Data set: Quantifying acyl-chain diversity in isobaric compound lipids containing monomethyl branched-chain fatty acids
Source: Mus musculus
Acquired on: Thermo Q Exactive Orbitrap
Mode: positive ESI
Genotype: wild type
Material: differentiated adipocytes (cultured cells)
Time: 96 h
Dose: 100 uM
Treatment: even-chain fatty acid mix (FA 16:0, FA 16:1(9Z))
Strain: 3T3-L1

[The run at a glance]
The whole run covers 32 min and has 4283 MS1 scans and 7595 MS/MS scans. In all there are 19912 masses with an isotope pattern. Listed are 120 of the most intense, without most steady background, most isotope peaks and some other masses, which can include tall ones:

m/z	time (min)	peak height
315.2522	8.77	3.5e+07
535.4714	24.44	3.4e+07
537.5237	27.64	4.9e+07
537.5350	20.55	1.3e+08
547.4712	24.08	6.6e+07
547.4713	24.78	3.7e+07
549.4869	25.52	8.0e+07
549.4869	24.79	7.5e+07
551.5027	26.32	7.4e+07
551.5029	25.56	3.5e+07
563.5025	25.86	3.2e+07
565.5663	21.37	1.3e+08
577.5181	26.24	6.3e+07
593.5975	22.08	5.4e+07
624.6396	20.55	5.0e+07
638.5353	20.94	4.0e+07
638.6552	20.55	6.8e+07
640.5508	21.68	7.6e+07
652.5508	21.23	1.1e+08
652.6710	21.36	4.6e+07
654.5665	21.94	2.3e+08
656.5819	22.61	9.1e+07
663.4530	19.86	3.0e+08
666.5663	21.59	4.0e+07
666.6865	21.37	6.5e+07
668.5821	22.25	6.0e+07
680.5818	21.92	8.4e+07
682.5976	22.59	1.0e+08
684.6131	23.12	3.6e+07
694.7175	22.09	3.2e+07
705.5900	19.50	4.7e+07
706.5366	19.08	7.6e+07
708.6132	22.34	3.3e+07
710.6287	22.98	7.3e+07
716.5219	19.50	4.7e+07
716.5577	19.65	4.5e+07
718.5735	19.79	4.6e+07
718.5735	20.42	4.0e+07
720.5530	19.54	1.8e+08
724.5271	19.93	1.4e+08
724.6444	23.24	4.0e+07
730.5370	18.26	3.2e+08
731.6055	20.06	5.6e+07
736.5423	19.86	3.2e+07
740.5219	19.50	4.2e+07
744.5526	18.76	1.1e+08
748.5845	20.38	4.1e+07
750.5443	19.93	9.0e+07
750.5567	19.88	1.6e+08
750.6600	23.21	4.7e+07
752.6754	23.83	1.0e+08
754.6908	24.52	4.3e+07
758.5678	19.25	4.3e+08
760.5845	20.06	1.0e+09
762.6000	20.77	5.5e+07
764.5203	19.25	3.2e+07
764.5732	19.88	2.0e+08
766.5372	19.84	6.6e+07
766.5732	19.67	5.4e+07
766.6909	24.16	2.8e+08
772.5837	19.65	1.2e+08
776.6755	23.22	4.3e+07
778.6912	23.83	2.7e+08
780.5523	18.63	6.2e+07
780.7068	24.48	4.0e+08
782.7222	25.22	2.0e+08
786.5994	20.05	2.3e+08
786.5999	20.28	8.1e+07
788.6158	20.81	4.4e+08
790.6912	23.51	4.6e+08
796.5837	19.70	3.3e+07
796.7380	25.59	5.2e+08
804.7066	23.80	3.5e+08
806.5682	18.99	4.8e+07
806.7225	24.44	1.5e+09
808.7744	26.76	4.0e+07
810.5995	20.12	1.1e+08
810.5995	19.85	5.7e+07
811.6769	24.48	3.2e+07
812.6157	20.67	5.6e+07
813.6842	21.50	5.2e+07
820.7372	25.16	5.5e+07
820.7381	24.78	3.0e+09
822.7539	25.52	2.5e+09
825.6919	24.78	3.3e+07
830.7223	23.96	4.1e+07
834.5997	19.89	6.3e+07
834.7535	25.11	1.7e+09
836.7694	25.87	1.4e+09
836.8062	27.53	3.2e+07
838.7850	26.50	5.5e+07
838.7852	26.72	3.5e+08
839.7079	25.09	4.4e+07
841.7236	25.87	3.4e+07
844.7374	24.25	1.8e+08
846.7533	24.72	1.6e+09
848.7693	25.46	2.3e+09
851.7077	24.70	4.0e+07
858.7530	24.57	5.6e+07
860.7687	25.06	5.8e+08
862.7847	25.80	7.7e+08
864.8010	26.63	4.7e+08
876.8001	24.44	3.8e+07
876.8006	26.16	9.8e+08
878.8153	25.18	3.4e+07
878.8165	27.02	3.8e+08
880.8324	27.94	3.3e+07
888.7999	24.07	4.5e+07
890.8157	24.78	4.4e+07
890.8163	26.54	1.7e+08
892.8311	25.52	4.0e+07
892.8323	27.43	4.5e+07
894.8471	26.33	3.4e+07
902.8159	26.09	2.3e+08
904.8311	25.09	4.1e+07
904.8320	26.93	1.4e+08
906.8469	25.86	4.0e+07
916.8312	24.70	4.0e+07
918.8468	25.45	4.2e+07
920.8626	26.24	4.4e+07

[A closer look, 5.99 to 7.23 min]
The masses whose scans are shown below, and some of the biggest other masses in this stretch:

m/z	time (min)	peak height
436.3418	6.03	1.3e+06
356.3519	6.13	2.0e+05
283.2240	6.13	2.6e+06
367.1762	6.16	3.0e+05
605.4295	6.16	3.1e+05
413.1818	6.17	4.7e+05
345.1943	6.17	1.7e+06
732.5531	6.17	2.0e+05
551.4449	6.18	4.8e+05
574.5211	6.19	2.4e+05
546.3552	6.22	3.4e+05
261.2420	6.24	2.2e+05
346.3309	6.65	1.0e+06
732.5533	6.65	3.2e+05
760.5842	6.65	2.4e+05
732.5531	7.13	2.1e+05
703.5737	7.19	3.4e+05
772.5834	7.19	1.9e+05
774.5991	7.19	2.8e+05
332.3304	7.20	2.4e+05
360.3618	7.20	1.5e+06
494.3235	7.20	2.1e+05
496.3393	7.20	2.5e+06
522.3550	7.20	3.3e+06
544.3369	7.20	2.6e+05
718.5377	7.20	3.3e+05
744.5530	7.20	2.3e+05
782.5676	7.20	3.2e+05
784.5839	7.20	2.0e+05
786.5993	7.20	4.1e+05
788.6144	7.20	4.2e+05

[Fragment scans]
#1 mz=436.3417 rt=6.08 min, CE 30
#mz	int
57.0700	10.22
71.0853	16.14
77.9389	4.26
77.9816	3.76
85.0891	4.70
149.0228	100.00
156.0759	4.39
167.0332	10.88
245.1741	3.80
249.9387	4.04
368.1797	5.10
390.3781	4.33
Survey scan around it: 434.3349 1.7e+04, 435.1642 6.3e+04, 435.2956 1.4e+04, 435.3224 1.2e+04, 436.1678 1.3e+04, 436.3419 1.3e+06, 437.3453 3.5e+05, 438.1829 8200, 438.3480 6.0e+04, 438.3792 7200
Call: Ion C26H46NO4+, likely [M+NH4]+ of C26H42O4; structure open. Class: Benzene and substituted derivatives.
Annotated peaks:
- 57.0700 C4H9+
- 71.0853 C5H11+
- 149.0228 C8H5O3+
- 167.0332 C8H7O4+
Possible structures for C26H42O4 [M+NH4]+ (probability):
- 0.11 Dinonyl phthalate, CCCCCCCCCOC(=O)c1ccccc1C(=O)OCCCCCCCCC
- 0.05 Octyl decyl phthalate, CCCCCCCCCCOC(=O)c1ccccc1C(=O)OCCCCCCCC
- 0.04 1-O-heptyl 2-O-undecyl benzene-1,2-dicarboxylate, CCCCCCCCCCCOC(=O)c1ccccc1C(=O)OCCCCCCC
- 0.03 bis(2-ethylheptyl) benzene-1,2-dicarboxylate, CCCCCC(CC)COC(=O)c1ccccc1C(=O)OCC(CC)CCCCC
- 0.77 other

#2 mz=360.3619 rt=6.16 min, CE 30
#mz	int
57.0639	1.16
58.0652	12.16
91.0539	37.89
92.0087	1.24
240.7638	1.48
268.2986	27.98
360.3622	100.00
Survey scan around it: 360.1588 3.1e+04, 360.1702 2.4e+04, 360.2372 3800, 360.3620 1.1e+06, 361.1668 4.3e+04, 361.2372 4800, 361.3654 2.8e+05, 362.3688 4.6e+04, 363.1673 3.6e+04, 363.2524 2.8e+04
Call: The ion is C25H46N+. Class: Benzene and substituted derivatives.
Annotated peaks:
- 58.0652 C3H8N+
- 91.0539 C7H7+
- 268.2986 C18H38N+ (loss of C7H8)
- 360.3622 C25H46N+ (precursor)

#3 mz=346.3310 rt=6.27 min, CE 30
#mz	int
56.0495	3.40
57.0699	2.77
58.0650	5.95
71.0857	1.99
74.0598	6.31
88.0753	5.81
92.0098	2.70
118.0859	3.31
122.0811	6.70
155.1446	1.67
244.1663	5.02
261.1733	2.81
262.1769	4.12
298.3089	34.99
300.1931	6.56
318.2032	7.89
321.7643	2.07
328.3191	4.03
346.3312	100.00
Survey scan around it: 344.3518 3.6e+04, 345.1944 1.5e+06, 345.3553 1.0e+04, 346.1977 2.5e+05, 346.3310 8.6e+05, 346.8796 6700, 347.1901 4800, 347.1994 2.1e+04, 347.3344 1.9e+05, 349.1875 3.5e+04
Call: The ion is C20H44NO3+. Class: Organonitrogen compounds.
Annotated peaks:
- 56.0495 C3H6N+
- 57.0699 C4H9+
- 58.0650 C3H8N+
- 71.0857 C5H11+
- 74.0598 C3H8NO+
- 88.0753 C4H10NO+
- 118.0859 C5H12NO2+
- 122.0811 C4H12NO3+
- 298.3089 C19H40NO+ (loss of CH4O2)
- 328.3191 C20H42NO2+ (loss of H2O)
- 346.3312 C20H44NO3+ (precursor)
Possible structures for C20H44NO3 [M]+ (probability):
- 0.16 CCCCCCCCCCCCCCCC[N+](O)(CCO)CCO (in silico)
- 0.84 other

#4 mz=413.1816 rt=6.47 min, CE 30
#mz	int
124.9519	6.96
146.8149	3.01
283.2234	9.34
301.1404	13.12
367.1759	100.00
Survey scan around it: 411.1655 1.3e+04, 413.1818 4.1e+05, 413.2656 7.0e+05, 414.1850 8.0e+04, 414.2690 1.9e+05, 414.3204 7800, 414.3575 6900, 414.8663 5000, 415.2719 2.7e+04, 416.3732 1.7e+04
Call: Candidate ion formulas, none certain: C21H25N4O5+, score 0.59. The first would be C21H24N4O5 as [M+H]+. Losses from the precursor: CH2O2 to 367.1759. The spectrum may be mixed.

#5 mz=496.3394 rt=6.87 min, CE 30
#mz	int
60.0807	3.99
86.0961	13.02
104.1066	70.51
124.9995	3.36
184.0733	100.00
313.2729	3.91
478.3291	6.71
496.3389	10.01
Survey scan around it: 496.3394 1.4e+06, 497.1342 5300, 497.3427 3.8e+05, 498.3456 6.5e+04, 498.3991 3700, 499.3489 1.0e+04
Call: [M+H]+ of LPC 16:0, C24H50NO7P (rule-based lipid annotation).
Annotated peaks:
- 86.0961 C5H12N+
- 104.1066 C5H14NO+
- 184.0733 C5H15NO4P+
- 478.3291 C24H49NO6P+ (loss of H2O)
- 496.3389 C24H51NO7P+ (precursor)

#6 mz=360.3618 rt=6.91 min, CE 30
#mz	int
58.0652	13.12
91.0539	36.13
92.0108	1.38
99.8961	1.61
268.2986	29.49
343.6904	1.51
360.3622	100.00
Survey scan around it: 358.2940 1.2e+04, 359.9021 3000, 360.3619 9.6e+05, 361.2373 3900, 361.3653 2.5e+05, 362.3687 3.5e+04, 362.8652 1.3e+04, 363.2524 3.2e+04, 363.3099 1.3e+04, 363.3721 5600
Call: The ion is C25H46N+. Class: Benzene and substituted derivatives.
Annotated peaks:
- 58.0652 C3H8N+
- 91.0539 C7H7+
- 268.2986 C18H38N+ (loss of C7H8)
- 360.3622 C25H46N+ (precursor)

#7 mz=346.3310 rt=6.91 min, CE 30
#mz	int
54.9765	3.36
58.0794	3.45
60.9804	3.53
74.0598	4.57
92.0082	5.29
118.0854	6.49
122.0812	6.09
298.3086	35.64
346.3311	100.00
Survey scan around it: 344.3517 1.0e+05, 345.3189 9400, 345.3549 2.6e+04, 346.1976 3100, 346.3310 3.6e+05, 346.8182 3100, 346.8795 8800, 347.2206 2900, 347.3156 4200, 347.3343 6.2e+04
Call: The ion is C20H44NO3+. Class: Organonitrogen compounds.
Annotated peaks:
- 74.0598 C3H8NO+
- 118.0854 C5H12NO2+
- 122.0812 C4H12NO3+
- 298.3086 C19H40NO+ (loss of CH4O2)
- 346.3311 C20H44NO3+ (precursor)
Possible structures for C20H44NO3 [M]+ (probability):
- 0.18 CCCCCCCCCCCCCCCC[N+](O)(CCO)CCO (in silico)
- 0.82 other

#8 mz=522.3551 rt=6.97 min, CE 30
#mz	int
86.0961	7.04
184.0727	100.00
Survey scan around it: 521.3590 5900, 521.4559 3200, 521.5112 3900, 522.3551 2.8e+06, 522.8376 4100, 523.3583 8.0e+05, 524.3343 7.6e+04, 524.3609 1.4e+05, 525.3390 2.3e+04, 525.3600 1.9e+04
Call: The ion is C26H53NO7P+. Class: Glycerophospholipids.
Annotated peaks:
- 86.0961 C5H12N+
- 184.0727 C5H15NO4P+

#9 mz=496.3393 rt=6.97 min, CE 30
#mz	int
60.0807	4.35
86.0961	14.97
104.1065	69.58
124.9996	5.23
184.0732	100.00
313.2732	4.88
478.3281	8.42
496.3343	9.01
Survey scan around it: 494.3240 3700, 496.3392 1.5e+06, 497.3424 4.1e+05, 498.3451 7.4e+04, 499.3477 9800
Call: lysophosphatidylcholine; LPC 16:0; C24H50NO7P; [M+H]+. The spectrum gives chain length, not branching or attachment site.
Annotated peaks:
- 60.0807 C3H10N+
- 86.0961 C5H12N+
- 104.1065 C5H14NO+
- 124.9996 C2H6O4P+
- 184.0732 C5H15NO4P+
- 313.2732 C19H37O3+ (loss of C5H14NO4P)
- 478.3281 C24H49NO6P+ (loss of H2O)
- 496.3343 C24H51NO7P+ (precursor)

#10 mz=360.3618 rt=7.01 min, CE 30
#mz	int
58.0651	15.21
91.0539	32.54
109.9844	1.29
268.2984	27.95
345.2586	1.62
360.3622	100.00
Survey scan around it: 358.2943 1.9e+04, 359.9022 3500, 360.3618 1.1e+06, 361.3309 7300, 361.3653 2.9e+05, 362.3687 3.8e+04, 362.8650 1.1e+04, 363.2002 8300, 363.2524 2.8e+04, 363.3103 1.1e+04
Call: [M]+ of C25H46N: Cetalkonium, CCCCCCCCCCCCCCCC[N+](C)(C)Cc1ccccc1, or an isomer much like it. Class: Benzene and substituted derivatives.
Annotated peaks:
- 58.0651 C3H8N+
- 91.0539 C7H7+
- 268.2984 C18H38N+ (loss of C7H8)
- 360.3622 C25H46N+ (precursor)

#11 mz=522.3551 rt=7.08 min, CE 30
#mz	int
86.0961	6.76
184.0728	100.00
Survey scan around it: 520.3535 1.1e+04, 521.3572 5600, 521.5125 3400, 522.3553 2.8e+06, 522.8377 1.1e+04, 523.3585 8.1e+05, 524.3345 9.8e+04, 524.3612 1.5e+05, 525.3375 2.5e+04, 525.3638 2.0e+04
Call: Level 3: LPC 18:1 | C26H52NO7P | [M+H]+.
Annotated peaks:
- 86.0961 C5H12N+
- 184.0728 C5H15NO4P+

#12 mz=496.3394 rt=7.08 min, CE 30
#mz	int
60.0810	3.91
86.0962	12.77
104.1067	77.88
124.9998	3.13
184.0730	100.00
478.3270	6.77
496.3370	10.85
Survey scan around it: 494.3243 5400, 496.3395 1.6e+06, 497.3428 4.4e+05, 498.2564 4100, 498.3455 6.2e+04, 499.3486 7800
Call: [M+H]+ of LPC 16:0, C24H50NO7P (rule-based lipid annotation).
Annotated peaks:
- 86.0962 C5H12N+
- 104.1067 C5H14NO+
- 184.0730 C5H15NO4P+
- 478.3270 C24H49NO6P+ (loss of H2O)
- 496.3370 C24H51NO7P+ (precursor)

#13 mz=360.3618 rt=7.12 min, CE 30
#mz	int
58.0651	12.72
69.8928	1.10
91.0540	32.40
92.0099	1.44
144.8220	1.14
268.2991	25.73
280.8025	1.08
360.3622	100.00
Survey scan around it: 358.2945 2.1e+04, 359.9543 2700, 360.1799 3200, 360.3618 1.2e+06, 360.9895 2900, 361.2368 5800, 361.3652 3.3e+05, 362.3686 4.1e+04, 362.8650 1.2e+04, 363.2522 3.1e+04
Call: [M]+ of C25H46N: Cetalkonium, CCCCCCCCCCCCCCCC[N+](C)(C)Cc1ccccc1, or an isomer much like it. Class: Benzene and substituted derivatives.
Annotated peaks:
- 58.0651 C3H8N+
- 91.0540 C7H7+
- 268.2991 C18H38N+ (loss of C7H8)
- 360.3622 C25H46N+ (precursor)

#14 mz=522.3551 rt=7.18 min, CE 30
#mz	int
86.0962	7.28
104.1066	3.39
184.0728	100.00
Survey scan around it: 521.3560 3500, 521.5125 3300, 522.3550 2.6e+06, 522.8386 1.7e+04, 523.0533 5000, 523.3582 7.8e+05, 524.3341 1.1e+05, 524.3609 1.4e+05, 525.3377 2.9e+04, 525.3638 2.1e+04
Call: Level 3: LPC 18:1 | C26H52NO7P | [M+H]+.
Annotated peaks:
- 86.0962 C5H12N+
- 184.0728 C5H15NO4P+

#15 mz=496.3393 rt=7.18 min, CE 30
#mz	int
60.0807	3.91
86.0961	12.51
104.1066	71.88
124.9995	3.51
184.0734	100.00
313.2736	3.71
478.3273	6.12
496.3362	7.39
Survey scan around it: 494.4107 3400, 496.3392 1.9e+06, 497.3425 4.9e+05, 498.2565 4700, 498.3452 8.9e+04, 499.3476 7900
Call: LPC 16:0, C24H50NO7P, [M+H]+; lysophosphatidylcholine by its class-specific fragments.
Annotated peaks:
- 86.0961 C5H12N+
- 104.1066 C5H14NO+
- 184.0734 C5H15NO4P+
- 478.3273 C24H49NO6P+ (loss of H2O)
- 496.3362 C24H51NO7P+ (precursor)

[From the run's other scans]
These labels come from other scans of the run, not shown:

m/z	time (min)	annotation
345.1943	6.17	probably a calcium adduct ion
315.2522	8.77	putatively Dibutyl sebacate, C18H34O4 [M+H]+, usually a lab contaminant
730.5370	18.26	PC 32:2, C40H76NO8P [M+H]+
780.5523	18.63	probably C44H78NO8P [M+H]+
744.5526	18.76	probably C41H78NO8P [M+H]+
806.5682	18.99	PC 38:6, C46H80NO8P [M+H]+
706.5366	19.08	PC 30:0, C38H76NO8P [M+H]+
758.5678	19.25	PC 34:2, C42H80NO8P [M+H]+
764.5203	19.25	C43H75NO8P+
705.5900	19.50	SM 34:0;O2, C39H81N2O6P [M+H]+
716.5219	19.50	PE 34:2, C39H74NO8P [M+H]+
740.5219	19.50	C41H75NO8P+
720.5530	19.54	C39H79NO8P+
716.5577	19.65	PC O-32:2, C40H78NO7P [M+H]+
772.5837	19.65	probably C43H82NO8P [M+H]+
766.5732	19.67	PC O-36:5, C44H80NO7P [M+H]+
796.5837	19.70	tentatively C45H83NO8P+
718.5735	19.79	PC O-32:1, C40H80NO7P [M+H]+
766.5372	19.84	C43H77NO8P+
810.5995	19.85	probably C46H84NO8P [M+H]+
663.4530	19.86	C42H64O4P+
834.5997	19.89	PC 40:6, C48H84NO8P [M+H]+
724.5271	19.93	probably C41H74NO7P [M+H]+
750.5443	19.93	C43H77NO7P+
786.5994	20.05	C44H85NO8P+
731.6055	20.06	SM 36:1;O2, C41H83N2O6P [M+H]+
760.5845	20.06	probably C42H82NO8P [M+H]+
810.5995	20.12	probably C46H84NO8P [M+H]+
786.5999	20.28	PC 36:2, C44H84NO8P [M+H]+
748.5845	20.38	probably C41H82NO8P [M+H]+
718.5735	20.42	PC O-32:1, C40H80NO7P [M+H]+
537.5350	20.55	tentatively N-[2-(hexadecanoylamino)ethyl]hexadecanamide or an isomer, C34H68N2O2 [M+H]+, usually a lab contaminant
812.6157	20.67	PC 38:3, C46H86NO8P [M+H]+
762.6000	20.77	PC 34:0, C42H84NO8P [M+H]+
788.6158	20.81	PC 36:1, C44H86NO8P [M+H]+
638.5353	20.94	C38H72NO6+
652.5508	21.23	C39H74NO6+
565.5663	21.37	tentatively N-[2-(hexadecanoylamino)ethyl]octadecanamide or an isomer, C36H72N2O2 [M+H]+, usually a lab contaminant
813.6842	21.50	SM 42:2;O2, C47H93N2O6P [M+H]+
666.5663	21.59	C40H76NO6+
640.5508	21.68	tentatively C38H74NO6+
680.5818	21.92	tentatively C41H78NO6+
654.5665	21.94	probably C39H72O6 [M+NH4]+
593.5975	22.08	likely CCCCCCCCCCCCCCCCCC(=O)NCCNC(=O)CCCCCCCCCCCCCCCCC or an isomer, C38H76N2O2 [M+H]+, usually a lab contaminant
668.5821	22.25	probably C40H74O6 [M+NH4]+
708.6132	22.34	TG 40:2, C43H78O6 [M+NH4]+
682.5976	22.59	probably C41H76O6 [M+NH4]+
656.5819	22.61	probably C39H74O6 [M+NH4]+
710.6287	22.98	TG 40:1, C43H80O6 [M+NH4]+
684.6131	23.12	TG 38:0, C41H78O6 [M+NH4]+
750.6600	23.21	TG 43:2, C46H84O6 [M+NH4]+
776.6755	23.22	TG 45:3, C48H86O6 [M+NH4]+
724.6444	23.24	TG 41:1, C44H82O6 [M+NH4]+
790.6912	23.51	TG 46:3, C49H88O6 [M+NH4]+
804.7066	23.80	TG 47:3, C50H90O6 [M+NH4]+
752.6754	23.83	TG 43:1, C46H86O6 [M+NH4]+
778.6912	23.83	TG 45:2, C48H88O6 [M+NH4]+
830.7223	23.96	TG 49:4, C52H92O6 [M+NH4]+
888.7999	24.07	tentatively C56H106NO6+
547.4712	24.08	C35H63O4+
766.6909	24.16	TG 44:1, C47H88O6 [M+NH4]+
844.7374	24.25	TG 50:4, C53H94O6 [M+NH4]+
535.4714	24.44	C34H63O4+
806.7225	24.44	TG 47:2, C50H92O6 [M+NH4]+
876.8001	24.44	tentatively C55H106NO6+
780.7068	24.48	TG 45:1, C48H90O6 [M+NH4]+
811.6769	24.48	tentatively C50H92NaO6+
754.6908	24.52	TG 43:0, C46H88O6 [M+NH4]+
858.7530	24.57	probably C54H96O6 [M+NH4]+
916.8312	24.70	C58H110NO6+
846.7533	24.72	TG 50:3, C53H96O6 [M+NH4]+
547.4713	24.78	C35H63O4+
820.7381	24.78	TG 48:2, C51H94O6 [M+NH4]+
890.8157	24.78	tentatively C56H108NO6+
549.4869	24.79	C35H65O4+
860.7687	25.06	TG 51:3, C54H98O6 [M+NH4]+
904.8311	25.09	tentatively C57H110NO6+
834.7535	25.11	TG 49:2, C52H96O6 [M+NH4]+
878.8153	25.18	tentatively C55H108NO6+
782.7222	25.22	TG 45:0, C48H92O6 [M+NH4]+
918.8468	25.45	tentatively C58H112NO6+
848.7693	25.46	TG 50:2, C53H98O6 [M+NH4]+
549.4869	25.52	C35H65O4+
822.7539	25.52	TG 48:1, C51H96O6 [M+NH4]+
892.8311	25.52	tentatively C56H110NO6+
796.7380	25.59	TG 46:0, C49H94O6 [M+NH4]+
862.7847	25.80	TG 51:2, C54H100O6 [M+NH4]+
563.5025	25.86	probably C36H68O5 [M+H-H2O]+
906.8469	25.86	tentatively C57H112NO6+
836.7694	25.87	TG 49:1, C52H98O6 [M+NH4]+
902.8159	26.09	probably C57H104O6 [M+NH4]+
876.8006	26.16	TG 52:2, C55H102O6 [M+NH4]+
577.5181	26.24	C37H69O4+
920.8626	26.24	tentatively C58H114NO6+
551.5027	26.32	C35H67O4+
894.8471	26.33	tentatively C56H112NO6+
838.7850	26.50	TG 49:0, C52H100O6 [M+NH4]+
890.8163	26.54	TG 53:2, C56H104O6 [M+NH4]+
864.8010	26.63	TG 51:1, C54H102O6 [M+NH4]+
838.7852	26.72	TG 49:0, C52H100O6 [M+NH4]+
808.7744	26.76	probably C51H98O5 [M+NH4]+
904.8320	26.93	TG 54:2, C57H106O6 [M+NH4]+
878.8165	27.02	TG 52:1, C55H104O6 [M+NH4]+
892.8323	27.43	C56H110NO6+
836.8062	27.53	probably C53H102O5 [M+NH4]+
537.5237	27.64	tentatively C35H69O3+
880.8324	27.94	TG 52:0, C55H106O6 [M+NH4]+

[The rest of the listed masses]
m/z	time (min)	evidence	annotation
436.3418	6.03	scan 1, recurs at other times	probably C26H42O4 [M+NH4]+ (perhaps background, or a peak's tail)
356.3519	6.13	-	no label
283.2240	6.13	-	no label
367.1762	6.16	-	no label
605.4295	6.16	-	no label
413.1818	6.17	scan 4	no label
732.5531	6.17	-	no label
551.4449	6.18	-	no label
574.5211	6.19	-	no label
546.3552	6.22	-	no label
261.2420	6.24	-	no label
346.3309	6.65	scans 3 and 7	C20H44NO3+
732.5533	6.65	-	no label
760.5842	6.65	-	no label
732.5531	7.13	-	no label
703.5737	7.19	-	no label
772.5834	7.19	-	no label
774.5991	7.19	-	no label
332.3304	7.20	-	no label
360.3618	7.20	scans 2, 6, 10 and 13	Cetalkonium or an isomer, C25H46N [M]+, usually a lab contaminant
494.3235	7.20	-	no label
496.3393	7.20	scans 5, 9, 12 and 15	LPC 16:0, C24H50NO7P [M+H]+
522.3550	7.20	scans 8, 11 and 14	LPC 18:1, C26H52NO7P [M+H]+
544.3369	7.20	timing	probably [M+Na]+ of the molecule that gives 522.3550 (LPC 18:1)
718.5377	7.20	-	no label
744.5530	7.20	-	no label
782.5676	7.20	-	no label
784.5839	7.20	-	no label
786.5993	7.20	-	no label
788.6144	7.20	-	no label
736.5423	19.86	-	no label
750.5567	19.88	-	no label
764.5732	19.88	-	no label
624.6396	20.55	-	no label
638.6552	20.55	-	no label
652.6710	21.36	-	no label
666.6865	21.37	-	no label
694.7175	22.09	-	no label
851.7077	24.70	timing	probably [M+Na]+ of the molecule that gives 846.7533 (TG 50:3)
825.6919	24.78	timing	probably [M+Na]+ of the molecule that gives 820.7381 (TG 48:2)
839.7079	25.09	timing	probably [M+Na]+ of the molecule that gives 834.7535 (TG 49:2)
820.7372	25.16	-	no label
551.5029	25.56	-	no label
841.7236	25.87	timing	probably [M+Na]+ of the molecule that gives 836.7694 (TG 49:1)

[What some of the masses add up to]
- At 7.20 min, 2 masses probably come from one molecule, LPC 18:1 (C26H52NO7P): 522.3550 [M+H]+ and 544.3369 [M+Na]+.
- At 24.72 min, 2 masses probably come from one molecule, TG 50:3 (C53H96O6): 846.7533 [M+NH4]+ and 851.7077 [M+Na]+.
- At 24.78 min, 2 masses probably come from one molecule, TG 48:2 (C51H94O6): 820.7381 [M+NH4]+ and 825.6919 [M+Na]+.
- At 25.11 min, 2 masses probably come from one molecule, TG 49:2 (C52H96O6): 834.7535 [M+NH4]+ and 839.7079 [M+Na]+.
- At 25.87 min, 2 masses probably come from one molecule, TG 49:1 (C52H98O6): 836.7694 [M+NH4]+ and 841.7236 [M+Na]+.